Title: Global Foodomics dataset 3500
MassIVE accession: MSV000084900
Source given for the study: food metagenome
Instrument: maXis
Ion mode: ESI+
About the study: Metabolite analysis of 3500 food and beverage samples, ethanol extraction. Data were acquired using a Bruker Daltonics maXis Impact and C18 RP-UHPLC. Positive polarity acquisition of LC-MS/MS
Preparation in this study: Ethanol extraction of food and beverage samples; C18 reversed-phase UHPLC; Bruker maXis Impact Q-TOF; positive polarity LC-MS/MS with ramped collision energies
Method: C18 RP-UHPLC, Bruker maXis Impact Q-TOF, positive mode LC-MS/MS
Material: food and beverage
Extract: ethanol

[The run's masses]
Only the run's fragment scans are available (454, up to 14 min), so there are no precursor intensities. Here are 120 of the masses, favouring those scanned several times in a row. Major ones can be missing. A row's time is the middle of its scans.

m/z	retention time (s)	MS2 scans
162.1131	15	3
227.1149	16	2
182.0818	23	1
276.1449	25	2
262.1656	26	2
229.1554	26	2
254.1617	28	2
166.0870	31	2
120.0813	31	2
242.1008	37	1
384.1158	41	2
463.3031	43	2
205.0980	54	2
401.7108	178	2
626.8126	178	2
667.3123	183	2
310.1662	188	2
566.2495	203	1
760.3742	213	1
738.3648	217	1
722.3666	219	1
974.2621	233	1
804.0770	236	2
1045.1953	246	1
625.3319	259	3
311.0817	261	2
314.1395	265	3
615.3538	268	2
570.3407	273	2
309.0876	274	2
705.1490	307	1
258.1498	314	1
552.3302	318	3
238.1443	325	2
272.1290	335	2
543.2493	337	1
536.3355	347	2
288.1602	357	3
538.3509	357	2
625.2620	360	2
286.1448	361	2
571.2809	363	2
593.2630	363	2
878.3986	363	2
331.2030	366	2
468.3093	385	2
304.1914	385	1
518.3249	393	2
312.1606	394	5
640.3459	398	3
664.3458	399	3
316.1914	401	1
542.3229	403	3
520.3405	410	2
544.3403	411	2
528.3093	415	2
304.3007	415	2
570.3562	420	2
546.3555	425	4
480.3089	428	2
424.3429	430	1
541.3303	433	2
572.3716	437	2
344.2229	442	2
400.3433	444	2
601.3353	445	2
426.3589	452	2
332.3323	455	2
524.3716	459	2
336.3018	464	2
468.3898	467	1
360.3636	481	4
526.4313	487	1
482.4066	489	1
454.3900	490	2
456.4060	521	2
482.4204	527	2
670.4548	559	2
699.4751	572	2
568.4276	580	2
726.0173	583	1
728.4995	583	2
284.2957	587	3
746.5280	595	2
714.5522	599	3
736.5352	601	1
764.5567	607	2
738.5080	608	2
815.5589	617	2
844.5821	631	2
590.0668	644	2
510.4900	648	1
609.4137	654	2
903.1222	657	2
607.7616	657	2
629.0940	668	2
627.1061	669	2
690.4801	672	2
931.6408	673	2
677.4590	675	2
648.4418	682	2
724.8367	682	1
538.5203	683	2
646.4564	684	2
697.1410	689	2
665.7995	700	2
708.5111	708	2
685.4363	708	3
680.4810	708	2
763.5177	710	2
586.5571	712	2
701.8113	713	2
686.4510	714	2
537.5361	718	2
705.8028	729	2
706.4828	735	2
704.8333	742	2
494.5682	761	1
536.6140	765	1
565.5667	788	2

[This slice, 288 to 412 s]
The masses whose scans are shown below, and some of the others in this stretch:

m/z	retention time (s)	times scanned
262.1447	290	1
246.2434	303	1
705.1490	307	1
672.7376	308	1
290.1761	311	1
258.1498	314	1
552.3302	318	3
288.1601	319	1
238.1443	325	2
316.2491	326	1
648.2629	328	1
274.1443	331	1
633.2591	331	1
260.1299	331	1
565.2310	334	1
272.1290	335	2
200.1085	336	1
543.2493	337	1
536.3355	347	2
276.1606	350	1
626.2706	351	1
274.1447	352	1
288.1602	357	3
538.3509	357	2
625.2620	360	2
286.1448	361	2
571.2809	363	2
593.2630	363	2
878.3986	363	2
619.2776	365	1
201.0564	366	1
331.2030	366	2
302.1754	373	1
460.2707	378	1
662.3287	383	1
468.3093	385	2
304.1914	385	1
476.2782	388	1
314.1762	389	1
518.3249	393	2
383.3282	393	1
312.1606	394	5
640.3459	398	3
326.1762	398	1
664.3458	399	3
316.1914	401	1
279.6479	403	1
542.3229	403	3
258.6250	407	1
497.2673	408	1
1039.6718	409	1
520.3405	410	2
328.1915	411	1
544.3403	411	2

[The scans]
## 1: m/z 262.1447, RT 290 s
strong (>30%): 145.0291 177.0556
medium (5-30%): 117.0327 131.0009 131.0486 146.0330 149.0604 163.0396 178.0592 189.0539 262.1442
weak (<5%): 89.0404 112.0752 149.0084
Ranked ion formulas (unconfirmed): C15H20NO3+ 0.52. Assuming C15H20NO3+: fragments: 177.0556 C10H9O3+, 163.0396 C9H7O3+, 149.0604 C9H9O2+, 145.0291 C9H5O2+. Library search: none.

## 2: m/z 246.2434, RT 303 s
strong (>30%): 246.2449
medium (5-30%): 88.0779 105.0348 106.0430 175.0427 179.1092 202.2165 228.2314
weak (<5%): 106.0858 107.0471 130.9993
The ion is C14H32NO2+.

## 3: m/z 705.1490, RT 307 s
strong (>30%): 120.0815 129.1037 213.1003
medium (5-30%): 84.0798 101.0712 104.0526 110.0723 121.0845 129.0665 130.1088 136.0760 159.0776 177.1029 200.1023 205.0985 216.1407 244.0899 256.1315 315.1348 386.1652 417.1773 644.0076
By mass alone: 129.1037 C6H13N2O+, 129.0665 C5H9N2O2+, 120.0815 C8H10N+, 101.0712 C4H9N2O+. Commonly read as 120.0815 (phenylalanine immonium), though other structures fit. Formula: undetermined. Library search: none.

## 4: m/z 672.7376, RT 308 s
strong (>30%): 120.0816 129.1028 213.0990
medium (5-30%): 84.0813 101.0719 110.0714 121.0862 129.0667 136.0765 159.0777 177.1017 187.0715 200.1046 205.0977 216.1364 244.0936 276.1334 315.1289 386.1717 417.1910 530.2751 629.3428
By mass alone: 136.0765 C8H10NO+, 129.1028 C6H13N2O+, 129.0667 C5H9N2O2+, 120.0816 C8H10N+, 110.0714 C5H8N3+, 101.0719 C4H9N2O+, 84.0813 C5H10N+. Commonly read as 120.0816 (phenylalanine immonium), 110.0714 (histidine immonium), though other structures fit. Formula: undetermined. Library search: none.

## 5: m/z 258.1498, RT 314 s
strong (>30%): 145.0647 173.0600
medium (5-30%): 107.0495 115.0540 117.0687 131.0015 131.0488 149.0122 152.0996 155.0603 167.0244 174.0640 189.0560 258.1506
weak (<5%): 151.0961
Best ion formula, uncertain: C16H20NO2+. This scan alone may not settle the call. (p = 0.86).
Peak assignments: 107.0495 = C7H7O+; 115.0540 = C9H7+; 131.0488 = C9H7O+; 145.0647 = C10H9O+; 173.0600 = C11H9O2+ (loss of C5H11N); 258.1506 = C16H20NO2+ precursor

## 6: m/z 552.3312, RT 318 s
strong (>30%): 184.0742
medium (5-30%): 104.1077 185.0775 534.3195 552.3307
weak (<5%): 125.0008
A weak lead: LPC 18:2;O2, C26H50NO9P, [M+H]+. (p = 0.89).
Peak assignments: 104.1077 = C5H14NO+; 125.0008 = C2H6O4P+; 184.0742 = C5H15NO4P+; 534.3195 = C26H49NO8P+ (loss of H2O); 552.3307 = C26H51NO9P+ precursor

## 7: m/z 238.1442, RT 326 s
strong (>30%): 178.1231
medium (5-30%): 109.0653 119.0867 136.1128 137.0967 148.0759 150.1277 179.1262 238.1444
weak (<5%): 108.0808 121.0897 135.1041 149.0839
Ion C13H20NO3+, likely [M+H]+ of C13H19NO3; structure open. (p = 0.88).
Peak assignments: 108.0808 = C7H10N+; 109.0653 = C7H9O+; 119.0867 = C9H11+; 136.1128 = C9H14N+; 137.0967 = C9H13O+; 148.0759 = C9H10NO+ (loss of C4H10O2); 150.1277 = C10H16N+ (loss of C3H4O3); 178.1231 = C11H16NO+ (loss of C2H4O2); 238.1444 = C13H20NO3+ precursor

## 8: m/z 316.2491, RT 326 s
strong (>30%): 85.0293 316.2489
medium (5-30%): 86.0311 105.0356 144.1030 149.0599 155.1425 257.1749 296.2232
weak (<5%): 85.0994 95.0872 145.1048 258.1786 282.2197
CAR 10:0, C17H33NO4, [M+H]+; acylcarnitine by its class-specific fragments.
Peak assignments: 85.0293 = C4H5O2+; 144.1030 = C7H14NO2+; 149.0599 = C9H9O2+; 257.1749 = C14H25O4+ (loss of C3H9N); 316.2489 = C17H34NO4+ precursor

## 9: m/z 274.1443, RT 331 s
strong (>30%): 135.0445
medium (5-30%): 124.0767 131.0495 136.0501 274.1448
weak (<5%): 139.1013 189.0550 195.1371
[M+H]+ of C16H19NO3, probably Piperamide-C5:1, O=C(C=CCCc1ccc2c(c1)OCO2)N1CCCC1. (p = 0.71). Likely class: Benzodioxoles.
Structure candidates for C16H19NO3 [M+H]+, most likely first: Piperamide-C5:1, O=C(C=CCCc1ccc2c(c1)OCO2)N1CCCC1: 0.71; something else: 0.29
Peak assignments: 124.0767 = C7H10NO+ (*C=CC(=O)N1CCCC1); 131.0495 = C9H7O+; 135.0445 = C8H7O2+ methylenedioxybenzyl or methoxybenzoyl; 274.1448 = C16H20NO3+ precursor

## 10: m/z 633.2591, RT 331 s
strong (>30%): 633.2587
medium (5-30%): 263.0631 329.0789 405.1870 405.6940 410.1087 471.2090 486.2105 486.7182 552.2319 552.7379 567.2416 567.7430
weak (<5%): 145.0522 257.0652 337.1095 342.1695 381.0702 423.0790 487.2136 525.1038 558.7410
Precursor loses C6H10O5 to 471.2090. Formula: undetermined. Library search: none.

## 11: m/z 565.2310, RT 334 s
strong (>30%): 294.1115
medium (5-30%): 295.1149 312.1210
Best ion formula, uncertain: C32H34N2NaO6+. (p = 0.88).
Peak assignments: 294.1115 = C16H17NNaO3+; 312.1210 = C16H19NNaO4+

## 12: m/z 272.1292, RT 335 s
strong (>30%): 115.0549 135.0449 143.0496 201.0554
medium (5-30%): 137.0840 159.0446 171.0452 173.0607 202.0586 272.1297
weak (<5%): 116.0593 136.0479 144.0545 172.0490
C16H17NO3, seen as [M+H]+. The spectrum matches Piperyline, C(C=CC(=O)N1CCCC1)=Cc1ccc2c(c1)OCO2 (MSI level 2).
Peak assignments: 115.0549 = C9H7+; 135.0449 = C8H7O2+; 143.0496 = C10H7O+; 159.0446 = C10H7O2+; 171.0452 = C11H7O2+; 173.0607 = C11H9O2+ (*C=CC=Cc1ccc2c(c1)OCO2); 201.0554 = C12H9O3+ (*C(=O)C=CC=Cc1ccc2c(c1)OCO2); 272.1297 = C16H18NO3+ precursor

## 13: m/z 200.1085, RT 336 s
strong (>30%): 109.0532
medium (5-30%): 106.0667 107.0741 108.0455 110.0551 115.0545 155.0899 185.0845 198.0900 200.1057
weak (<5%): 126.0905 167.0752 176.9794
Tentatively 3-(4-methylanilino)phenol, Cc1ccc(Nc2cccc(O)c2)cc1 or a related isomer (C13H13NO, [M+H]+). (p = 0.50). Likely class: Benzene and substituted derivatives.
Peak assignments: 107.0741 = C7H9N+•; 108.0455 = C6H6NO+ (loss of C7H8); 109.0532 = C6H7NO+•; 115.0545 = C9H7+ (loss of C4H7NO); 200.1057 = C13H14NO+ precursor

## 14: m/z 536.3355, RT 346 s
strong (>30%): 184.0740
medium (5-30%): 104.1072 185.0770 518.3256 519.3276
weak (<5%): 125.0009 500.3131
Ion C26H51NO8P+, likely [M+H]+ of C26H50NO8P; structure open. (p = 0.81).
Peak assignments: 104.1072 = C5H14NO+; 125.0009 = C2H6O4P+; 184.0740 = C5H15NO4P+; 518.3256 = C26H49NO7P+ (loss of H2O)

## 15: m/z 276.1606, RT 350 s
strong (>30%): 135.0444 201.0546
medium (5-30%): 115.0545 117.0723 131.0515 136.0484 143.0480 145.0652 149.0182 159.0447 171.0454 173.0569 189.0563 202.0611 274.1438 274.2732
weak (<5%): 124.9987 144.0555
The ion is C16H22NO3+. (p = 1.00).
Peak assignments: 115.0545 = C9H7+; 135.0444 = C8H7O2+; 145.0652 = C10H9O+; 159.0447 = C10H7O2+; 189.0563 = C11H9O3+ (loss of C5H13N)

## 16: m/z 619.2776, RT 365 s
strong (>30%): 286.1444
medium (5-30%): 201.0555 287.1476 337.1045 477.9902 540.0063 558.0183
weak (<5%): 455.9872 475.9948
Best ion formula, uncertain: C27H47NaO12P+. The selected precursor is its M+2 isotope peak.

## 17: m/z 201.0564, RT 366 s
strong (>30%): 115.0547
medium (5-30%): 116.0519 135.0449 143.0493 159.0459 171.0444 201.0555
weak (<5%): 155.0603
The ion is C12H9O3+. (p = 1.00).
Peak assignments: 115.0547 = C9H7+ (loss of C3H2O3); 135.0449 = C8H7O2+ (loss of C4H2O); 143.0493 = C10H7O+ (loss of C2H2O2); 171.0444 = C11H7O2+ (loss of CH2O); 201.0555 = C12H9O3+ precursor

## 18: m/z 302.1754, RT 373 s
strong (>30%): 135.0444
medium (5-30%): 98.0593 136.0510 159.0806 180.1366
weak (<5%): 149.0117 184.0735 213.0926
The ion is C18H24NO3+. (p = 1.00). Likely class: Benzodioxoles.
Peak assignments: 135.0444 = C8H7O2+; 159.0806 = C11H11O+; 213.0926 = C14H13O2+ (loss of C4H11NO)

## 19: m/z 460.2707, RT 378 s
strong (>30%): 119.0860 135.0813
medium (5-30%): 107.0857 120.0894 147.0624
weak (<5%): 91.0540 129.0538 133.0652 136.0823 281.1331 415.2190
By mass alone: 135.0813 C9H11O+, 119.0860 C9H11+, 107.0857 C8H11+. Formula: undetermined. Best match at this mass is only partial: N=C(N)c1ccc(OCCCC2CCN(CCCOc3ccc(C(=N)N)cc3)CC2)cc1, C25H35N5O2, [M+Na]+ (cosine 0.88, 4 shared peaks).

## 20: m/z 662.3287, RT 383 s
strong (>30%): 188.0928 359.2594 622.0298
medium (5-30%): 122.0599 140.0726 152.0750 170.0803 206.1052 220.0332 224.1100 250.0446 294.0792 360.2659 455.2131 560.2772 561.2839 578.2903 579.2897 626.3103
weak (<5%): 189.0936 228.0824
Best ion formula, uncertain: C31H53NO12P+. (p = 0.67).
Structure candidates for C31H52NO12P [M+H]+, most likely first: CCC=CCC=CCC=CCC=CCC=CCCCC(=O)OCC(O)COP(=O)(O)OCCNCC1(O)OCC(O)C(O)C1O (in silico): 0.11; CCC=CCC=CCC=CCC=CCC=CCCCC(=O)OC(CO)COP(=O)(O)OCCNCC1(O)OCC(O)C(O)C1O (in silico): 0.05; something else: 0.84
Peak assignments: 122.0599 = C7H8NO+; 188.0928 = C8H14NO4+; 228.0824 = C17H10N+; 359.2594 = C23H35O3+; 360.2659 = C19H39NO3P+; 561.2839 = C27H46O10P+; 578.2903 = C30H45NO8P+; 626.3103 = C31H49NO10P+ (loss of 2 H2O)

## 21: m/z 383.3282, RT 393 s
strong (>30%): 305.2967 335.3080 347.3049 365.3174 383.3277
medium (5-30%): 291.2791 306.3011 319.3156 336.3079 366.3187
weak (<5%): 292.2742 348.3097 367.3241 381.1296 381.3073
Precursor loses H2O to 365.3174. Ranked ion formulas (unconfirmed): C22H43N2O3+ 0.93. Top candidate: [M+H]+ of C22H42N2O3. Assuming C22H43N2O3+: peaks explained: 365.3174 C22H41N2O2+, 335.3080 C21H39N2O+, 305.2967 C20H37N2+. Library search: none.

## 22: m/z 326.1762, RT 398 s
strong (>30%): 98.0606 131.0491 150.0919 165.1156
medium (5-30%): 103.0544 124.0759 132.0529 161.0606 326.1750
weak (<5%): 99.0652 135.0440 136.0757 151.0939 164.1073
The ion is C20H24NO3+. (p = 1.00).
Peak assignments: 98.0606 = C5H8NO+; 103.0544 = C8H7+; 124.0759 = C7H10NO+; 131.0491 = C9H7O+; 136.0757 = C8H10NO+; 150.0919 = C9H12NO+; 161.0606 = C10H9O2+; 164.1073 = C10H14NO+; 165.1156 = C10H15NO+•; 326.1750 = C20H24NO3+ precursor

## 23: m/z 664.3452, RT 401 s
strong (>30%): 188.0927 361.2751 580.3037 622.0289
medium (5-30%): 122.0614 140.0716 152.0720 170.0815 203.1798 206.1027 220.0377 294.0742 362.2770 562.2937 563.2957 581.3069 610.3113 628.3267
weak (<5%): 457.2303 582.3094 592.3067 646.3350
Ion C31H55NO12P+, likely [M+H]+ of C31H54NO12P; structure open. (p = 0.81).
Structure candidates for C31H54NO12P [M+H]+, most likely first: CCCCCC=CCC=CCC=CCC=CCCCC(=O)OC(CO)COP(=O)(O)OCCNCC1(O)OCC(O)C(O)C1O (in silico): 0.13; CCCCCC=CCC=CCC=CCC=CCCCC(=O)OCC(O)COP(=O)(O)OCCNCC1(O)OCC(O)C(O)C1O (in silico): 0.06; something else: 0.81
Peak assignments: 122.0614 = C7H8NO+; 140.0716 = C7H10NO2+; 152.0720 = C8H10NO2+; 170.0815 = C8H12NO3+; 188.0927 = C8H14NO4+; 203.1798 = C15H23+; 206.1027 = C8H16NO5+; 220.0377 = C7H11NO5P+; 294.0742 = C10H17NO7P+; 361.2751 = C23H37O3+; 562.2937 = C30H45NO7P+; 592.3067 = C31H47NO8P+; 610.3113 = C28H51O12P+•; 628.3267 = C31H51NO10P+ (loss of 2 H2O); 646.3350 = C31H53NO11P+ (loss of H2O)

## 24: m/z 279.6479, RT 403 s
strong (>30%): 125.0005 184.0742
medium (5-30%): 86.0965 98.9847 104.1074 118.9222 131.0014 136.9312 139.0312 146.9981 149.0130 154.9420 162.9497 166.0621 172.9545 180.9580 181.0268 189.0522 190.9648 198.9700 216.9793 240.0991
Reads as inorganic or metal-containing ion. This scan alone may not settle the call. (p = 0.66)

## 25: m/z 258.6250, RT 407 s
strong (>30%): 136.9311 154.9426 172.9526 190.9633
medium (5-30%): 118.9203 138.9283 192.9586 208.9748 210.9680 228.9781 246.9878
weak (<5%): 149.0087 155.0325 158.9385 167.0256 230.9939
Reads as inorganic or metal-containing ion. (p = 0.80)

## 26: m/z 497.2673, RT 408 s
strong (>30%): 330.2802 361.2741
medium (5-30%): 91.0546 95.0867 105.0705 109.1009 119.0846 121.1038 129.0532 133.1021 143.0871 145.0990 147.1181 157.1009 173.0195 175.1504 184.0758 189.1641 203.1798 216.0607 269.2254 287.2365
By mass alone: 147.1181 C11H15+, 133.1021 C10H13+, 109.1009 C8H13+, 105.0705 C8H9+, 95.0867 C7H11+, 91.0546 C7H7+. Formula: undetermined. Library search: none.

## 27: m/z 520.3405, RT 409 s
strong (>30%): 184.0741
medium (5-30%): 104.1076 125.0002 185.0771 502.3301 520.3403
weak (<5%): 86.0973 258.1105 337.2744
LPC 18:2, C26H50NO7P, [M+H]+; lysophosphatidylcholine by its class-specific fragments.
Peak assignments: 104.1076 = C5H14NO+; 125.0002 = C2H6O4P+; 184.0741 = C5H15NO4P+; 502.3301 = C26H49NO6P+ (loss of H2O); 520.3403 = C26H51NO7P+ precursor

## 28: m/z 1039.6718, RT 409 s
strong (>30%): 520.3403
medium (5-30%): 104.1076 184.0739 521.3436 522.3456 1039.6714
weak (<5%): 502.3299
Elutes with scan 27, and together they fit one molecule, C26H50NO7P, as [M+H]+ there and [2M+H]+ here. The ion is then C52H101N2O14P2+.

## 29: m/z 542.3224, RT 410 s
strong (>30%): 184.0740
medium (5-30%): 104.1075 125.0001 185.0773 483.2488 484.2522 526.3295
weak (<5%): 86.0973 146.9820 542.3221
Best ion formula, uncertain: C26H50NNaO7P+. (p = 0.87). Likely class: Glycerophospholipids.
Peak assignments: 86.0973 = C5H12N+; 104.1075 = C5H14NO+; 483.2488 = C23H41NaO7P+ (loss of C3H9N); 542.3221 = C26H50NNaO7P+ precursor

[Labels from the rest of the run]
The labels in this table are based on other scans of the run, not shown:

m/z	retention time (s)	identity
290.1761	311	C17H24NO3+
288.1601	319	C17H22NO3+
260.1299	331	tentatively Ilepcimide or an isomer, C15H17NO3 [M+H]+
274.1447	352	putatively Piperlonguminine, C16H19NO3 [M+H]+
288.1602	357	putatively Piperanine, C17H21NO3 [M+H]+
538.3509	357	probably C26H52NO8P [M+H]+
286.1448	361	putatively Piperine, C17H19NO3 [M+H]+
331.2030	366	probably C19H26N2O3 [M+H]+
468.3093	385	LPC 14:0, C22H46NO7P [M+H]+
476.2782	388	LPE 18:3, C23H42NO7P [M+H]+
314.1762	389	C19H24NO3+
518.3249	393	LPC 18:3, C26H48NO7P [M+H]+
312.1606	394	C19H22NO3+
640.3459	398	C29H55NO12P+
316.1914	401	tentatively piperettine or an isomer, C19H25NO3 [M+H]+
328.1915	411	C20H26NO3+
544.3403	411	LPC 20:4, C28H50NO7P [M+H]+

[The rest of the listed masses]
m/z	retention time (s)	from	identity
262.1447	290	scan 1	unknown
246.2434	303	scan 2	probably C14H32NO2+
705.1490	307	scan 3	unknown
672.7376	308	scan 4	unknown
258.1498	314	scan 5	tentatively C16H20NO2+
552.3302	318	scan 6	tentatively LPC 18:2;O2, C26H50NO9P [M+H]+
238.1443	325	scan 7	probably C13H19NO3 [M+H]+
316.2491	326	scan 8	CAR 10:0, C17H33NO4 [M+H]+
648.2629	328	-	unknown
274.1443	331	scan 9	likely Piperamide-C5:1, C16H19NO3 [M+H]+
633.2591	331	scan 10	unknown
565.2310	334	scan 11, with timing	probably [2M+Na]+ of the molecule that gives 272.1290 (putatively Piperyline)
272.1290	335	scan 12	putatively Piperyline, C16H17NO3 [M+H]+
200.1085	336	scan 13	tentatively 3-(4-methylanilino)phenol or an isomer, C13H13NO [M+H]+
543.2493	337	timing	probably [2M+H]+ of the molecule that gives 272.1290 (putatively Piperyline)
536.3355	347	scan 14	probably C26H50NO8P [M+H]+
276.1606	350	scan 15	C16H22NO3+
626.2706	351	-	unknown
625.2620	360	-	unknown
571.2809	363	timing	probably [2M+H]+ of the molecule that gives 286.1448 (putatively Piperine)
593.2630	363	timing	probably [2M+Na]+ of the molecule that gives 286.1448 (putatively Piperine)
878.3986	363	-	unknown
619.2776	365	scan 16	perhaps an isotope peak of C27H47NaO12P+
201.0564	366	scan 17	C12H9O3+
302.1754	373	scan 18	C18H24NO3+
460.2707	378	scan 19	unknown
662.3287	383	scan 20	tentatively C31H53NO12P+
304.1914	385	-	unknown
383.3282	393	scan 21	unknown
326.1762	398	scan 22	C20H24NO3+
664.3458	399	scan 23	probably C31H54NO12P [M+H]+
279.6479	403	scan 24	probably an inorganic or metal-containing ion
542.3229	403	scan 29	tentatively C26H50NNaO7P+
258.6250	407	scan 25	probably an inorganic or metal-containing ion
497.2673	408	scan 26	unknown
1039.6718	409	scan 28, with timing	probably [2M+H]+ of the molecule that gives 520.3405 (LPC 18:2)
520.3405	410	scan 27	LPC 18:2, C26H50NO7P [M+H]+

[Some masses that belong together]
- At 335 s, 3 masses probably come from one molecule, putatively Piperyline (C16H17NO3): 272.1290 [M+H]+, 543.2493 [2M+H]+ and 565.2310 [2M+Na]+.
- At 361 s, 3 masses probably come from one molecule, putatively Piperine (C17H19NO3): 286.1448 [M+H]+, 571.2809 [2M+H]+ and 593.2630 [2M+Na]+.
- At 410 s, 2 masses probably come from one molecule, LPC 18:2 (C26H50NO7P): 520.3405 [M+H]+ and 1039.6718 [2M+H]+.